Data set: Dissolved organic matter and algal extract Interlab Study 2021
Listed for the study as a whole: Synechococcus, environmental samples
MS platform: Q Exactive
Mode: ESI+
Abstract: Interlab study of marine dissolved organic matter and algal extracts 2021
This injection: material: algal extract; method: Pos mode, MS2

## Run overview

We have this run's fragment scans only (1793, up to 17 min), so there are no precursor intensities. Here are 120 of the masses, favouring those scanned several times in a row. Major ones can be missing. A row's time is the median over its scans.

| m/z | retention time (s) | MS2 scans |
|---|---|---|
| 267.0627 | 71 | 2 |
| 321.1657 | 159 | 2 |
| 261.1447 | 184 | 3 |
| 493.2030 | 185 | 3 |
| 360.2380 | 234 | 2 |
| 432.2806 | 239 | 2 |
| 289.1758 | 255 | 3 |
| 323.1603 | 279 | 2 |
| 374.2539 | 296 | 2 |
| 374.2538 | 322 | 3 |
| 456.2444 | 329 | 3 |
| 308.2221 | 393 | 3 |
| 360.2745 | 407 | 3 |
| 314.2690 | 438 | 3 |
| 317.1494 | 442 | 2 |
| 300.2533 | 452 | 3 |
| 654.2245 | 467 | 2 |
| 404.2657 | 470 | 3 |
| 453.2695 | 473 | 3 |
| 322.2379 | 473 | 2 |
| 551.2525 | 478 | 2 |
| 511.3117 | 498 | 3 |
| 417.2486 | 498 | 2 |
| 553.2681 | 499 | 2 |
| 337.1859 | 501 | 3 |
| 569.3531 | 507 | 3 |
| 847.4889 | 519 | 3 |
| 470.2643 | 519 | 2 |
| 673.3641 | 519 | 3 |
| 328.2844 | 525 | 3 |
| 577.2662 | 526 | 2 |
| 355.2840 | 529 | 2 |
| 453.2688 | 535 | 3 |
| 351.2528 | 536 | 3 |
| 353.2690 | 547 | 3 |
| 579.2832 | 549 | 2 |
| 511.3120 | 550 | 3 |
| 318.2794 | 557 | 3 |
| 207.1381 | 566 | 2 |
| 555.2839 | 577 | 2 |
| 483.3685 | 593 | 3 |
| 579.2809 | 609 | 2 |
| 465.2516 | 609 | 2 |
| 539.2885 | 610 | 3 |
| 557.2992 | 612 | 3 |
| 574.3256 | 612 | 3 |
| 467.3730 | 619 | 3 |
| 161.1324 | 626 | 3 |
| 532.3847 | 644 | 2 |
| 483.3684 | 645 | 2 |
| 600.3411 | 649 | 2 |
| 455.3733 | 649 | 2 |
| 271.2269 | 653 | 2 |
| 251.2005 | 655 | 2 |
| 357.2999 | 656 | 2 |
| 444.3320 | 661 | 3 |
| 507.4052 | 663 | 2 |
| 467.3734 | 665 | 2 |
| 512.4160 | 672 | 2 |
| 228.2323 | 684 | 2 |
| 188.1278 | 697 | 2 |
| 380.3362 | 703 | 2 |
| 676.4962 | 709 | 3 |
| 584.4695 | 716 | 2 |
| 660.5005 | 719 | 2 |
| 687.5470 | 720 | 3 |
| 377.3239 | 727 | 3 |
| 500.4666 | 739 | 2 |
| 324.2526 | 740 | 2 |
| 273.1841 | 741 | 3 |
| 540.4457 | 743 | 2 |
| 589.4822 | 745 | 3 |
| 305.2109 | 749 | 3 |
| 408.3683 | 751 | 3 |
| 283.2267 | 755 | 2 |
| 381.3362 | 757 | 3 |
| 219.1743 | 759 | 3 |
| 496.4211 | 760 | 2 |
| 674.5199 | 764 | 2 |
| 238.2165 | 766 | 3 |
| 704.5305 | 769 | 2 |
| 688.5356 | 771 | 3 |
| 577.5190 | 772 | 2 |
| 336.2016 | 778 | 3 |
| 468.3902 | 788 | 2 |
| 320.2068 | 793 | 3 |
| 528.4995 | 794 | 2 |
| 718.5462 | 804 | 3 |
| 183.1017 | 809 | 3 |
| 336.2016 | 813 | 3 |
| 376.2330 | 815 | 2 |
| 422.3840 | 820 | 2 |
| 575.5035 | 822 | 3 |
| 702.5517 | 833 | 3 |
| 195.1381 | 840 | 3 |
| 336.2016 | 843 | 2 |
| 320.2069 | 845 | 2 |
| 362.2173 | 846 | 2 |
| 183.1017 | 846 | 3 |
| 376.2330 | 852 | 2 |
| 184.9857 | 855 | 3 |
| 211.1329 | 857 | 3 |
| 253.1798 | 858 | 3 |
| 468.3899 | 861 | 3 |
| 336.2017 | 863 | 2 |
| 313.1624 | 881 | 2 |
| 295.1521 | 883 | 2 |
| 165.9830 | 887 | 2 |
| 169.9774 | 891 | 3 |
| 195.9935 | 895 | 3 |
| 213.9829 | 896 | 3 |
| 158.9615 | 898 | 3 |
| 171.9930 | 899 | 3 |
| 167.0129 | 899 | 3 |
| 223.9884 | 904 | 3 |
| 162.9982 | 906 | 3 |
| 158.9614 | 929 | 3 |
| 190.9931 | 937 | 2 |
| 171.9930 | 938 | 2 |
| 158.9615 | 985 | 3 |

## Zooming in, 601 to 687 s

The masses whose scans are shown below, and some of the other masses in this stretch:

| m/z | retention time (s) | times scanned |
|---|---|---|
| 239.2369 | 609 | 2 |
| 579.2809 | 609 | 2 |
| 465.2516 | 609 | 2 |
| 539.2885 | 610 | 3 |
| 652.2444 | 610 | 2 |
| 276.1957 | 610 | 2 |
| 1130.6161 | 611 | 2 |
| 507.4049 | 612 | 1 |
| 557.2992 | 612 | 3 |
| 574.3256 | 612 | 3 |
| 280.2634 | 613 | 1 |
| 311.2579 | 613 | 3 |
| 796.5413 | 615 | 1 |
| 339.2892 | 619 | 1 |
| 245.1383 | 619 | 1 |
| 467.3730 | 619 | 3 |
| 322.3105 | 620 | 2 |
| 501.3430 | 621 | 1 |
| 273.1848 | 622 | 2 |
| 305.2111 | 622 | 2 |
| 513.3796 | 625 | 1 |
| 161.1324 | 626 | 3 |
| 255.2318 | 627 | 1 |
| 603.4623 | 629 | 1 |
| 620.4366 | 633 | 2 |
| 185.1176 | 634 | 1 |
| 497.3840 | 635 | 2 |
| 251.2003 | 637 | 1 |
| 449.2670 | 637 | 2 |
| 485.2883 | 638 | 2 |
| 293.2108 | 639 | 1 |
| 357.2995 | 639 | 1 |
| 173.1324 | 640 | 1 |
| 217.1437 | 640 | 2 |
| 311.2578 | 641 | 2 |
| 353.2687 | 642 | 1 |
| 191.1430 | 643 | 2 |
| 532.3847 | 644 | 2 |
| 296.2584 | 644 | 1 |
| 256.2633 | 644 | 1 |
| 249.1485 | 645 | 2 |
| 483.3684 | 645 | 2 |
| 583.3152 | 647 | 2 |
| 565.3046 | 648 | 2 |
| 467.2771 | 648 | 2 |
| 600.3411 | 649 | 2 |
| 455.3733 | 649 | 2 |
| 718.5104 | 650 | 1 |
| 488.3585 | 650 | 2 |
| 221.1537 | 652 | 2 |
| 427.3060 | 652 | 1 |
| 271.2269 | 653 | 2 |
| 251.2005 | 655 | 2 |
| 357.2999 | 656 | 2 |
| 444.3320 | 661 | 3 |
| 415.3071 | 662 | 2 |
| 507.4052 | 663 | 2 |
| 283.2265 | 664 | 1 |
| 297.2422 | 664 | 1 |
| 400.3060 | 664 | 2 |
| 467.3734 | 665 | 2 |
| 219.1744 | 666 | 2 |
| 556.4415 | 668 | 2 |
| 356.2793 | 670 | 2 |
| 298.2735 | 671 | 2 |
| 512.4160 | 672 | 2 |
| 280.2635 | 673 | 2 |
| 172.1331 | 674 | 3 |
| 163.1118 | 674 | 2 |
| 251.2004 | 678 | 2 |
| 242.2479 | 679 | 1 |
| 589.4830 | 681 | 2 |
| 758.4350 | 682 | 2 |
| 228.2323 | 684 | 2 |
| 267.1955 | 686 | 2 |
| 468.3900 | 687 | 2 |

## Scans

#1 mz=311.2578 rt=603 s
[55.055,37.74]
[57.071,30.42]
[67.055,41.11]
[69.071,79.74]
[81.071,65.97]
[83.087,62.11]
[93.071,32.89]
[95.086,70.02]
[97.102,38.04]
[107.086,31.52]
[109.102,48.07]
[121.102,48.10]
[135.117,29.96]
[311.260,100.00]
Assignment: A weak lead: MG 16:1, C19H36O4, [M+H-H2O]+.
Assigned peaks: 311.260 = C19H35O3+ (precursor) | 109.102 = C8H13+ | 107.086 = C8H11+ | 97.102 = C7H13+ | 95.086 = C7H11+ | 93.071 = C7H9+ | 83.087 = C6H11+ | 81.071 = C6H9+ | 69.071 = C5H9+ | 67.055 = C5H7+ | 57.071 = C4H9+ | 55.055 = C4H7+

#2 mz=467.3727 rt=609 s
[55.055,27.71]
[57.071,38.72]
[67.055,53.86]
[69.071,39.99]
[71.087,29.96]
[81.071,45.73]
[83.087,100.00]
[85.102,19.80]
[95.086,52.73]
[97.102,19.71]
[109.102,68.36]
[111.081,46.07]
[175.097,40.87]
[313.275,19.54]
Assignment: Best ion formula, uncertain: C28H51O5+.
Assigned peaks: 313.275 = C19H37O3+ | 175.097 = C8H15O4+ | 111.081 = C7H11O+ | 109.102 = C8H13+ | 97.102 = C7H13+ | 95.086 = C7H11+ | 85.102 = C6H13+ | 83.087 = C6H11+ | 81.071 = C6H9+ | 71.087 = C5H11+ | 69.071 = C5H9+ | 67.055 = C5H7+ | 57.071 = C4H9+ | 55.055 = C4H7+

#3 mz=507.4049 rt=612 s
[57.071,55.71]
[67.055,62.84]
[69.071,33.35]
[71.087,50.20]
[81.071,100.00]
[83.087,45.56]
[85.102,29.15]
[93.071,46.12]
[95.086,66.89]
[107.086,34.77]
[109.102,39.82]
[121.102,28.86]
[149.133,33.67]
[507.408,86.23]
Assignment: Best ion formula, uncertain: C31H55O5+.
Assigned peaks: 507.408 = C31H55O5+ (precursor) | 149.133 = C11H17+ | 109.102 = C8H13+ | 107.086 = C8H11+ | 95.086 = C7H11+ | 93.071 = C7H9+ | 85.102 = C6H13+ | 83.087 = C6H11+ | 81.071 = C6H9+ | 71.087 = C5H11+ | 69.071 = C5H9+ | 67.055 = C5H7+ | 57.071 = C4H9+

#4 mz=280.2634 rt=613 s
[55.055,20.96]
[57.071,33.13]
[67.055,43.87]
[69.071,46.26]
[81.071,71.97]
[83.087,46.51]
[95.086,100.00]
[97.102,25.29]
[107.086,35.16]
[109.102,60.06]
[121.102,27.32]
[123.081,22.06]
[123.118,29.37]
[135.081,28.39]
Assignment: Ion formula C18H34NO+; adduct and structure open. Likely class: Fatty Acyls.
Assigned peaks: 135.081 = C9H11O+ | 109.102 = C8H13+ | 107.086 = C8H11+ | 97.102 = C7H13+ | 95.086 = C7H11+ | 83.087 = C6H11+ | 81.071 = C6H9+ | 69.071 = C5H9+ | 67.055 = C5H7+ | 57.071 = C4H9+ | 55.055 = C4H7+

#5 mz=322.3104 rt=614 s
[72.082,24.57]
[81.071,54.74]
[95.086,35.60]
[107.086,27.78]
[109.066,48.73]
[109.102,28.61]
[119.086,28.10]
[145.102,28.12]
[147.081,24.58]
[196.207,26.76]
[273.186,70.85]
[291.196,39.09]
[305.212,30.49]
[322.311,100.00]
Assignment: Small ions: 119.086 C9H11+, 109.102 C8H13+, 109.066 C7H9O+, 107.086 C8H11+, 95.086 C7H11+, 81.071 C6H9+, 72.082 C4H10N+.

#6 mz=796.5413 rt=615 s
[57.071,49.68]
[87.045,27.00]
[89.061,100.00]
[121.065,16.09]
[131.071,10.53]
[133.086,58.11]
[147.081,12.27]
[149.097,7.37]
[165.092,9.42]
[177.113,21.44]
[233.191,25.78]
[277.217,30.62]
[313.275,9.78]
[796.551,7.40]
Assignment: C40H78NO14+; most likely C40H74O14 as [M+NH4]+. No structure assigned. Likely class: Benzene and substituted derivatives.
Assigned peaks: 796.551 = C40H78NO14+ (precursor) | 313.275 = C19H37O3+ | 277.217 = C18H29O2+ | 233.191 = C16H25O+ | 177.113 = C8H17O4+ | 165.092 = C10H13O2+ | 149.097 = C10H13O+ | 147.081 = C10H11O+ | 131.071 = C6H11O3+ | 121.065 = C8H9O+ | 89.061 = C4H9O2+ | 87.045 = C4H7O2+ | 57.071 = C4H9+
Candidates for C40H74O14 [M+NH4]+, with the chance of each: 0.48 Triton X-100.13, CC(C)(C)CC(C)(C)c1ccc(OCCOCCOCCOCCOCCOCCOCCOCCOCCOCCOCCOCCOCCO)cc1 | 0.15 CCCCCCCCc1ccc(OCCOCCOCCOCCOCCOCCOCCOCCOCCOCCOCCOCCOCCO)cc1 | 0.37 other

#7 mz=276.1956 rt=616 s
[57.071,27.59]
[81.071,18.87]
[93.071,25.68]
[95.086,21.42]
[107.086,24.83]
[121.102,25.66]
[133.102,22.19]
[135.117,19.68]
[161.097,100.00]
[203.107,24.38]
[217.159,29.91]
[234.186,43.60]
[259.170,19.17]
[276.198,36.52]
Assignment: Best ion formula, uncertain: C17H26NO2+.
Assigned peaks: 276.198 = C17H26NO2+ (precursor) | 259.170 = C17H23O2+ | 234.186 = C15H24NO+ | 217.159 = C15H21O+ | 203.107 = C13H15O2+ | 161.097 = C11H13O+ | 107.086 = C8H11+ | 95.086 = C7H11+ | 93.071 = C7H9+ | 81.071 = C6H9+ | 57.071 = C4H9+

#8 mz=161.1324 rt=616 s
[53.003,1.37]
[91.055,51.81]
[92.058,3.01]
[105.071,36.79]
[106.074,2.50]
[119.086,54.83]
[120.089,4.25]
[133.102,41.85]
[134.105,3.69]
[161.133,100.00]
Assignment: Ion formula C12H17+; adduct and structure open.
Assigned peaks: 161.133 = C12H17+ (precursor) | 119.086 = C9H11+ | 105.071 = C8H9+ | 91.055 = C7H7+

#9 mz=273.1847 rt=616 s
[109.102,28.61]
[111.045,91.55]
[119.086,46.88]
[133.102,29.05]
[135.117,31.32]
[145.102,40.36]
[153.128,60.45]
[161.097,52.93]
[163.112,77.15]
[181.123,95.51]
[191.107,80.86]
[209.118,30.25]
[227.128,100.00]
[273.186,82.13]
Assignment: Ion formula C18H25O2+; adduct and structure open.
Assigned peaks: 273.186 = C18H25O2+ (precursor) | 191.107 = C12H15O2+ | 181.123 = C11H17O2+ | 163.112 = C11H15O+ | 161.097 = C11H13O+ | 153.128 = C10H17O+ | 145.102 = C11H13+ | 119.086 = C9H11+ | 111.045 = C6H7O2+ | 109.102 = C8H13+

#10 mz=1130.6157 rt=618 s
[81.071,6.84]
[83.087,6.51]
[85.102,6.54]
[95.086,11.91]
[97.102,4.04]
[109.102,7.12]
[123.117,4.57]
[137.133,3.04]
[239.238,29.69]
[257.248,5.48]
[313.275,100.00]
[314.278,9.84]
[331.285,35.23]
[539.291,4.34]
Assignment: A weak lead: SQMG 16:0, C25H48O11S, [2M+NH4]+. This ion alone may not settle the call.
Assigned peaks: 331.285 = C19H39O4+ | 313.275 = C19H37O3+ | 257.248 = C16H33O2+ | 239.238 = C16H31O+ | 109.102 = C8H13+ | 97.102 = C7H13+ | 95.086 = C7H11+ | 85.102 = C6H13+ | 83.087 = C6H11+ | 81.071 = C6H9+

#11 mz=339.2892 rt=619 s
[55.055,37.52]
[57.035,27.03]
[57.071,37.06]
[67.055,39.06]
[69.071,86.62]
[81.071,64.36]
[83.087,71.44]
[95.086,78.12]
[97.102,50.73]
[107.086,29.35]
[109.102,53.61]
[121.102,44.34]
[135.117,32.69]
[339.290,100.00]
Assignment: Ion formula C21H39O3+; adduct and structure open. Likely class: Glycerolipids.
Assigned peaks: 339.290 = C21H39O3+ (precursor) | 109.102 = C8H13+ | 107.086 = C8H11+ | 97.102 = C7H13+ | 95.086 = C7H11+ | 83.087 = C6H11+ | 81.071 = C6H9+ | 69.071 = C5H9+ | 67.055 = C5H7+ | 57.071 = C4H9+ | 57.035 = C3H5O+ | 55.055 = C4H7+

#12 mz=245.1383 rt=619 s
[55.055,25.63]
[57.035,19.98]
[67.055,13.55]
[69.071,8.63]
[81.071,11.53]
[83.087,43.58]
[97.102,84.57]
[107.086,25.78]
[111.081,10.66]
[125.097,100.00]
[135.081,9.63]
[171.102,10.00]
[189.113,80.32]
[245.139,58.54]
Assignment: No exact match. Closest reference: Diethyl 2-methyl-3-oxosuccinate, CCOC(=O)C(=O)C(C)C(=O)OCC ([M+H]+ 203.0914), shifted by +42.0470 (+C3H6). That gives C12H20O5 ([M+H]+). The scaffold is a hypothesis.
Assigned peaks: 245.139 = C12H21O5+ (precursor) | 189.113 = C9H17O4+ | 171.102 = C9H15O3+ | 135.081 = C9H11O+ | 111.081 = C7H11O+ | 107.086 = C8H11+ | 97.102 = C7H13+ | 83.087 = C6H11+ | 81.071 = C6H9+ | 69.071 = C5H9+ | 67.055 = C5H7+ | 57.035 = C3H5O+ | 55.055 = C4H7+

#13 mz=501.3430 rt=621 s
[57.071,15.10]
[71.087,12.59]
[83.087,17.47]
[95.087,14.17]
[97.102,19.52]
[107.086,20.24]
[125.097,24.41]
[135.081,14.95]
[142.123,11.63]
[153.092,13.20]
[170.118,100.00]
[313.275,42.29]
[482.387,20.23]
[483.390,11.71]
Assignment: Small ions: 142.123 C8H16NO+, 135.081 C9H11O+, 107.086 C8H11+, 97.102 C7H13+, 95.087 C7H11+, 83.087 C6H11+, 71.087 C5H11+.

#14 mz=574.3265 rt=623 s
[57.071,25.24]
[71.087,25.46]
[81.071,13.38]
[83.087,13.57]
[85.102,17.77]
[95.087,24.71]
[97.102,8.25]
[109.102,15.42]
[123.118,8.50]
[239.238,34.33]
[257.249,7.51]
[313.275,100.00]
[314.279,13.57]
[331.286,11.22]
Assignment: Elutes with scan 10, and together they fit one molecule, C25H48O11S, as [2M+NH4]+ there and [M+NH4]+ here. A weak lead: SQMG 16:0, C25H48O11S, [M+NH4]+.
Assigned peaks: 331.286 = C19H39O4+ | 313.275 = C19H37O3+ | 257.249 = C16H33O2+ | 239.238 = C16H31O+ | 109.102 = C8H13+ | 97.102 = C7H13+ | 95.087 = C7H11+ | 85.102 = C6H13+ | 83.087 = C6H11+ | 81.071 = C6H9+ | 71.087 = C5H11+ | 57.071 = C4H9+

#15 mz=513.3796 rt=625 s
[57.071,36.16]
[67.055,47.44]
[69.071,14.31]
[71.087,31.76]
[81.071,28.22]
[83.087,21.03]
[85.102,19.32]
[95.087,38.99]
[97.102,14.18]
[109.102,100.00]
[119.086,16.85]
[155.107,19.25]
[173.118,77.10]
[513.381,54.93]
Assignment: Small ions: 119.086 C9H11+, 109.102 C8H13+, 97.102 C7H13+, 95.087 C7H11+, 85.102 C6H13+, 83.087 C6H11+, 81.071 C6H9+, 71.087 C5H11+, 69.071 C5H9+.

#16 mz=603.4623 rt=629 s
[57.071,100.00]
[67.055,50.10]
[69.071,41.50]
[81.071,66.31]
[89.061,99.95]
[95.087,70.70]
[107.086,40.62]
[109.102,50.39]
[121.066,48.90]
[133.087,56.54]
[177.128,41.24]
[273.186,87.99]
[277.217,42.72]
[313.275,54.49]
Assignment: Ion formula C37H63O6+; adduct and structure open.
Assigned peaks: 313.275 = C19H37O3+ | 277.217 = C18H29O2+ | 273.186 = C18H25O2+ | 177.128 = C12H17O+ | 121.066 = C8H9O+ | 109.102 = C8H13+ | 107.086 = C8H11+ | 95.087 = C7H11+ | 81.071 = C6H9+ | 69.071 = C5H9+ | 67.055 = C5H7+ | 57.071 = C4H9+

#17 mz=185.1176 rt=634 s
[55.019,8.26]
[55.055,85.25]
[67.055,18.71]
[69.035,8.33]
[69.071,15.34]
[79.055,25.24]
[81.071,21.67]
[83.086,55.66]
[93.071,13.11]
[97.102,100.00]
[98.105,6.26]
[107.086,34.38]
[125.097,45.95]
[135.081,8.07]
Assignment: Ion formula C10H17O3+; adduct and structure open.
Assigned peaks: 135.081 = C9H11O+ | 107.086 = C8H11+ | 97.102 = C7H13+ | 93.071 = C7H9+ | 83.086 = C6H11+ | 81.071 = C6H9+ | 79.055 = C6H7+ | 69.071 = C5H9+ | 69.035 = C4H5O+ | 67.055 = C5H7+ | 55.055 = C4H7+ | 55.019 = C3H3O+

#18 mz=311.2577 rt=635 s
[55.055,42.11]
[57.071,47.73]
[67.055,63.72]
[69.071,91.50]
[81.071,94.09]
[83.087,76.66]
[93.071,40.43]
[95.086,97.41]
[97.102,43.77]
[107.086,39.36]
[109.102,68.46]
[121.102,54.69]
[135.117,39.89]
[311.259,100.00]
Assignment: Ion formula C19H35O3+; adduct and structure open. Likely class: Glycerolipids.
Assigned peaks: 311.259 = C19H35O3+ (precursor) | 109.102 = C8H13+ | 107.086 = C8H11+ | 97.102 = C7H13+ | 95.086 = C7H11+ | 93.071 = C7H9+ | 83.087 = C6H11+ | 81.071 = C6H9+ | 69.071 = C5H9+ | 67.055 = C5H7+ | 57.071 = C4H9+ | 55.055 = C4H7+

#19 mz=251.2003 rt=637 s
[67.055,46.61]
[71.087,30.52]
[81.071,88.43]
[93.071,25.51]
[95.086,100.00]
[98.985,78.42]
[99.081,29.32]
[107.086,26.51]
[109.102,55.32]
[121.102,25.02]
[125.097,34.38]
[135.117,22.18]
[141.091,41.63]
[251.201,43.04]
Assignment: Ion formula C16H27O2+; adduct and structure open.
Assigned peaks: 251.201 = C16H27O2+ (precursor) | 141.091 = C8H13O2+ | 109.102 = C8H13+ | 107.086 = C8H11+ | 99.081 = C6H11O+ | 95.086 = C7H11+ | 93.071 = C7H9+ | 81.071 = C6H9+ | 71.087 = C5H11+ | 67.055 = C5H7+

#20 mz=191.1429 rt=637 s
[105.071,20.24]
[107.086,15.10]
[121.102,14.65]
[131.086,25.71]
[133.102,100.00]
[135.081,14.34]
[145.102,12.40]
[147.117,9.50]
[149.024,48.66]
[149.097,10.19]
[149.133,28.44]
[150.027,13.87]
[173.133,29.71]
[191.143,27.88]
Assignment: Ion formula C13H19O+; adduct and structure open.
Assigned peaks: 191.143 = C13H19O+ (precursor) | 173.133 = C13H17+ | 149.133 = C11H17+ | 149.097 = C10H13O+ | 147.117 = C11H15+ | 145.102 = C11H13+ | 135.081 = C9H11O+ | 131.086 = C10H11+ | 107.086 = C8H11+ | 105.071 = C8H9+

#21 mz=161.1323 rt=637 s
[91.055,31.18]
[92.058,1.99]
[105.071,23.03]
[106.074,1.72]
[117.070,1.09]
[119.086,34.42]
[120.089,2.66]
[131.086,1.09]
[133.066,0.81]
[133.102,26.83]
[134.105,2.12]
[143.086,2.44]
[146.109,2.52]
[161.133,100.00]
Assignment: Ion formula C12H17+; adduct and structure open.
Assigned peaks: 161.133 = C12H17+ (precursor) | 119.086 = C9H11+ | 105.071 = C8H9+ | 91.055 = C7H7+

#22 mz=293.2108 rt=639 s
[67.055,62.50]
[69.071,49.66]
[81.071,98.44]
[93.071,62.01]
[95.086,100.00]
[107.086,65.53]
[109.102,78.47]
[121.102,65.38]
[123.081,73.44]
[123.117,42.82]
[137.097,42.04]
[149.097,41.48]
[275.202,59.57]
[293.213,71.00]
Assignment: Ion formula C18H29O3+; adduct and structure open. Likely class: Fatty Acyls. Possibly formed in the source.
Assigned peaks: 293.213 = C18H29O3+ (precursor) | 275.202 = C18H27O2+ | 149.097 = C10H13O+ | 109.102 = C8H13+ | 107.086 = C8H11+ | 95.086 = C7H11+ | 93.071 = C7H9+ | 81.071 = C6H9+ | 69.071 = C5H9+ | 67.055 = C5H7+

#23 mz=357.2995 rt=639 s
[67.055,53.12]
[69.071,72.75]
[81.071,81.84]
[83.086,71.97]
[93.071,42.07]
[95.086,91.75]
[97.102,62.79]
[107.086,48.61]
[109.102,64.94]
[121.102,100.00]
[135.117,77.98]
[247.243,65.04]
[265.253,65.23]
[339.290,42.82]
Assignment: Ion formula C21H41O4+; adduct and structure open.
Assigned peaks: 265.253 = C18H33O+ | 247.243 = C18H31+ | 109.102 = C8H13+ | 107.086 = C8H11+ | 97.102 = C7H13+ | 95.086 = C7H11+ | 93.071 = C7H9+ | 83.086 = C6H11+ | 81.071 = C6H9+ | 69.071 = C5H9+ | 67.055 = C5H7+

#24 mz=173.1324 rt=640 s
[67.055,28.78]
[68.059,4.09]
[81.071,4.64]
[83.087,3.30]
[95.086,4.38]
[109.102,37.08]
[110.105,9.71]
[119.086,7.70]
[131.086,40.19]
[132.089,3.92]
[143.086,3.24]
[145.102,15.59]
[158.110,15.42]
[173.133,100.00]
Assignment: Ion formula C13H17+; adduct and structure open.
Assigned peaks: 173.133 = C13H17+ (precursor) | 158.110 = C12H14+• | 145.102 = C11H13+ | 143.086 = C11H11+ | 131.086 = C10H11+ | 119.086 = C9H11+ | 109.102 = C8H13+ | 95.086 = C7H11+ | 83.087 = C6H11+ | 81.071 = C6H9+ | 67.055 = C5H7+

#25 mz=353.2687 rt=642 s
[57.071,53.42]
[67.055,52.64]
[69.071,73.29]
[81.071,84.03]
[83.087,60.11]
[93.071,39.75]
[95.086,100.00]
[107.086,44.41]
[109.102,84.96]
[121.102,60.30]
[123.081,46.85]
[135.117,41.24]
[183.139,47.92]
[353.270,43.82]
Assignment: Ion formula C21H37O4+; adduct and structure open.
Assigned peaks: 353.270 = C21H37O4+ (precursor) | 183.139 = C11H19O2+ | 109.102 = C8H13+ | 107.086 = C8H11+ | 95.086 = C7H11+ | 93.071 = C7H9+ | 83.087 = C6H11+ | 81.071 = C6H9+ | 69.071 = C5H9+ | 67.055 = C5H7+ | 57.071 = C4H9+

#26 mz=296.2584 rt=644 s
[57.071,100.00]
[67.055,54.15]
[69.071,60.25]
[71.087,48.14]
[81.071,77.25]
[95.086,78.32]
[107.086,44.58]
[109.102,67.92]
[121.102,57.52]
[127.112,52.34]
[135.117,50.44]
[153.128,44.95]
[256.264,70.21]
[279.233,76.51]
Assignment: Ion formula C18H34NO2+; adduct and structure open.
Assigned peaks: 279.233 = C18H31O2+ | 153.128 = C10H17O+ | 127.112 = C8H15O+ | 109.102 = C8H13+ | 107.086 = C8H11+ | 95.086 = C7H11+ | 81.071 = C6H9+ | 71.087 = C5H11+ | 69.071 = C5H9+ | 67.055 = C5H7+ | 57.071 = C4H9+

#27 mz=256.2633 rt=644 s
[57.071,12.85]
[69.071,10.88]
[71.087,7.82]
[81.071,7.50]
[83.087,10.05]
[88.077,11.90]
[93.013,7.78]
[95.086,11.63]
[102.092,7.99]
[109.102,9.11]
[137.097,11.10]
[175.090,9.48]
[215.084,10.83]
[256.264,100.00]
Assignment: C16H34NO+; most likely C16H33NO as [M+H]+. No structure assigned.
Assigned peaks: 256.264 = C16H34NO+ (precursor) | 109.102 = C8H13+ | 102.092 = C5H12NO+ | 95.086 = C7H11+ | 88.077 = C4H10NO+ | 83.087 = C6H11+ | 81.071 = C6H9+ | 71.087 = C5H11+ | 69.071 = C5H9+ | 57.071 = C4H9+

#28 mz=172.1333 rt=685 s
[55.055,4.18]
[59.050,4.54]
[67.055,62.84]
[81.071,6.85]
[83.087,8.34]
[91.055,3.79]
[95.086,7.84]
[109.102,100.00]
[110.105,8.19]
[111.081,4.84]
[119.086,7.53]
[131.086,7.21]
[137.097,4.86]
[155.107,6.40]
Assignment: Ion formula C9H18NO2+; adduct and structure open.
Assigned peaks: 155.107 = C9H15O2+ | 119.086 = C9H11+ | 111.081 = C7H11O+ | 109.102 = C8H13+ | 95.086 = C7H11+ | 83.087 = C6H11+ | 81.071 = C6H9+ | 67.055 = C5H7+ | 59.050 = C3H7O+ | 55.055 = C4H7+

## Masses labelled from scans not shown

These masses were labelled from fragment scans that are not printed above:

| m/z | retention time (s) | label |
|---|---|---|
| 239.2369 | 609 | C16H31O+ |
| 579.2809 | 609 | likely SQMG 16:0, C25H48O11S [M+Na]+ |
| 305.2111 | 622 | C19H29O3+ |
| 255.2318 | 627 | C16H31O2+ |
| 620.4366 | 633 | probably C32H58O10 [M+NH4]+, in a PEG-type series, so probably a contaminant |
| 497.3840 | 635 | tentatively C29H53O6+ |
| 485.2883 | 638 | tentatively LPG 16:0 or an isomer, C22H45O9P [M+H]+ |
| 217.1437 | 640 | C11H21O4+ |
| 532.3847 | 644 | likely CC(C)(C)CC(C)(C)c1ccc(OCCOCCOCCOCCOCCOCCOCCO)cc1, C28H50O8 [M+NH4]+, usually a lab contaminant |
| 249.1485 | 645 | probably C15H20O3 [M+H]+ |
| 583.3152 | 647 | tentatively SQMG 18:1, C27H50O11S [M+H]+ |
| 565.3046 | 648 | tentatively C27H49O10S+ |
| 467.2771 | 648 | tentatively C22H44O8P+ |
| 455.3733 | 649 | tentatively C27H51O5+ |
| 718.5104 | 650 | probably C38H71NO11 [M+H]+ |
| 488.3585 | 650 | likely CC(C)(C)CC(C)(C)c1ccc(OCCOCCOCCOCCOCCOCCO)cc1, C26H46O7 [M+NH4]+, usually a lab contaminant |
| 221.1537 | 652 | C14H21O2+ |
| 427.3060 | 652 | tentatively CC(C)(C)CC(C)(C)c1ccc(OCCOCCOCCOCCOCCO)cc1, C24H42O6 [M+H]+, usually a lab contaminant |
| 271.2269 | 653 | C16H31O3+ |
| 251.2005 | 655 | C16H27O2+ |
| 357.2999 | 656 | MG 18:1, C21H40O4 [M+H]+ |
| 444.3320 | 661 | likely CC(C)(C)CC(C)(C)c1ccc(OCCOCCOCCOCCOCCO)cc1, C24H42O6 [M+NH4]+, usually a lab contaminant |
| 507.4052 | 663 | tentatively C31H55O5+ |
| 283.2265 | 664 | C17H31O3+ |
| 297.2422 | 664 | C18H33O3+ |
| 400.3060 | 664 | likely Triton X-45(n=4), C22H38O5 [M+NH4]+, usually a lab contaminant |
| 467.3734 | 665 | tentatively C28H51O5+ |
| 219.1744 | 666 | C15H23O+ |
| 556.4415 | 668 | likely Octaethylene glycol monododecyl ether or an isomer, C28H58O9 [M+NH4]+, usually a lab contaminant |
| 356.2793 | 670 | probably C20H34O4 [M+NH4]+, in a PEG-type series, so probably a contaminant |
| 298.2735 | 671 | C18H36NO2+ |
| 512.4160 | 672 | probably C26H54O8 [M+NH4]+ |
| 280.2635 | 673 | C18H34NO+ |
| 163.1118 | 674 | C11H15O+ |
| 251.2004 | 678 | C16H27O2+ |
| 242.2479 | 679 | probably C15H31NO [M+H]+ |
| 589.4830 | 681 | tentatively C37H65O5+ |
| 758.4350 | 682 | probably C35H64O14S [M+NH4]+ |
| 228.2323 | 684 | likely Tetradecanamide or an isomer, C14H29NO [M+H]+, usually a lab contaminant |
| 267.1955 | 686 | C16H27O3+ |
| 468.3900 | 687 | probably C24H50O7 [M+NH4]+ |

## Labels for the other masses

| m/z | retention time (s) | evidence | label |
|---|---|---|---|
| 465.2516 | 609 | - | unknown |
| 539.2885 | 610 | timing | probably [M+H-H2O]+ of the molecule that gives 1130.6161 (tentatively SQMG 16:0) |
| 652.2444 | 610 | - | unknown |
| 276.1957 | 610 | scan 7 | tentatively C17H26NO2+ |
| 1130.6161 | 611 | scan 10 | tentatively SQMG 16:0, C25H48O11S [2M+NH4]+ |
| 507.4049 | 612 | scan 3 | tentatively C31H55O5+ |
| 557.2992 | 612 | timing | probably [M+H]+ of the molecule that gives 579.2809 (likely SQMG 16:0) |
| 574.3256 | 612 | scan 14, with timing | probably [M+NH4]+ of the molecule that gives 579.2809 (likely SQMG 16:0) |
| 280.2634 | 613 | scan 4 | C18H34NO+ |
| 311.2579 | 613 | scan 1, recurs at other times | tentatively MG 16:1, C19H36O4 [M+H-H2O]+ (perhaps background, or a peak's tail) |
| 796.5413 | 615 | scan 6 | probably C40H74O14 [M+NH4]+, in a PEG-type series, so probably a contaminant |
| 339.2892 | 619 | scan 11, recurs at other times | C21H39O3+ (perhaps background, or a peak's tail) |
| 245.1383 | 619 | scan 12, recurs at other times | probably C12H20O5 [M+H]+ (perhaps background, or a peak's tail) |
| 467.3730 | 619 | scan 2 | tentatively C28H51O5+ |
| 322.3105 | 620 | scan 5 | unknown |
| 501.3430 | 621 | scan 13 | unknown |
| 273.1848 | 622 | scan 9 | C18H25O2+ |
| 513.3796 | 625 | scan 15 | unknown |
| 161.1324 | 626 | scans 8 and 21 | C12H17+ |
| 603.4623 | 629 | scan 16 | C37H63O6+ |
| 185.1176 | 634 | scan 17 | C10H17O3+ |
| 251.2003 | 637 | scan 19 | C16H27O2+ |
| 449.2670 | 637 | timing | probably [M+H-2H2O]+ of the molecule that gives 485.2883 (tentatively LPG 16:0 or an isomer) |
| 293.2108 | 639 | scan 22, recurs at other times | C18H29O3+ (perhaps background, or a peak's tail) |
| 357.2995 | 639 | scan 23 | C21H41O4+ |
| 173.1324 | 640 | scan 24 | C13H17+ |
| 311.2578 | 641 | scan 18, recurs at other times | C19H35O3+ (perhaps background, or a peak's tail) |
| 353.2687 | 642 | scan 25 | C21H37O4+ |
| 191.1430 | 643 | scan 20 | C13H19O+ |
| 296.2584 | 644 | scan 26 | C18H34NO2+ |
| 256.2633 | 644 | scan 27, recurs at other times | probably C16H33NO [M+H]+ (perhaps background, or a peak's tail) |
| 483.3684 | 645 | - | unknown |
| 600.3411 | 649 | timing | probably [M+NH4]+ of the molecule that gives 583.3152 (tentatively SQMG 18:1) |
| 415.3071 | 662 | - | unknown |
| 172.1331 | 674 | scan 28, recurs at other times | C9H18NO2+ (perhaps background, or a peak's tail) |

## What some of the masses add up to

- At 609 s, 3 masses probably come from one molecule, likely SQMG 16:0 (C25H48O11S): 579.2809 [M+Na]+, 557.2992 [M+H]+ and 574.3256 [M+NH4]+.
- At 611 s, 2 masses probably come from one molecule, tentatively SQMG 16:0 (C25H48O11S): 1130.6161 [2M+NH4]+ and 539.2885 [M+H-H2O]+.
- At 638 s, 2 masses probably come from one molecule, tentatively LPG 16:0 or an isomer (C22H45O9P): 485.2883 [M+H]+ and 449.2670 [M+H-2H2O]+.
- At 647 s, 2 masses probably come from one molecule, tentatively SQMG 18:1 (C27H50O11S): 583.3152 [M+H]+ and 600.3411 [M+NH4]+.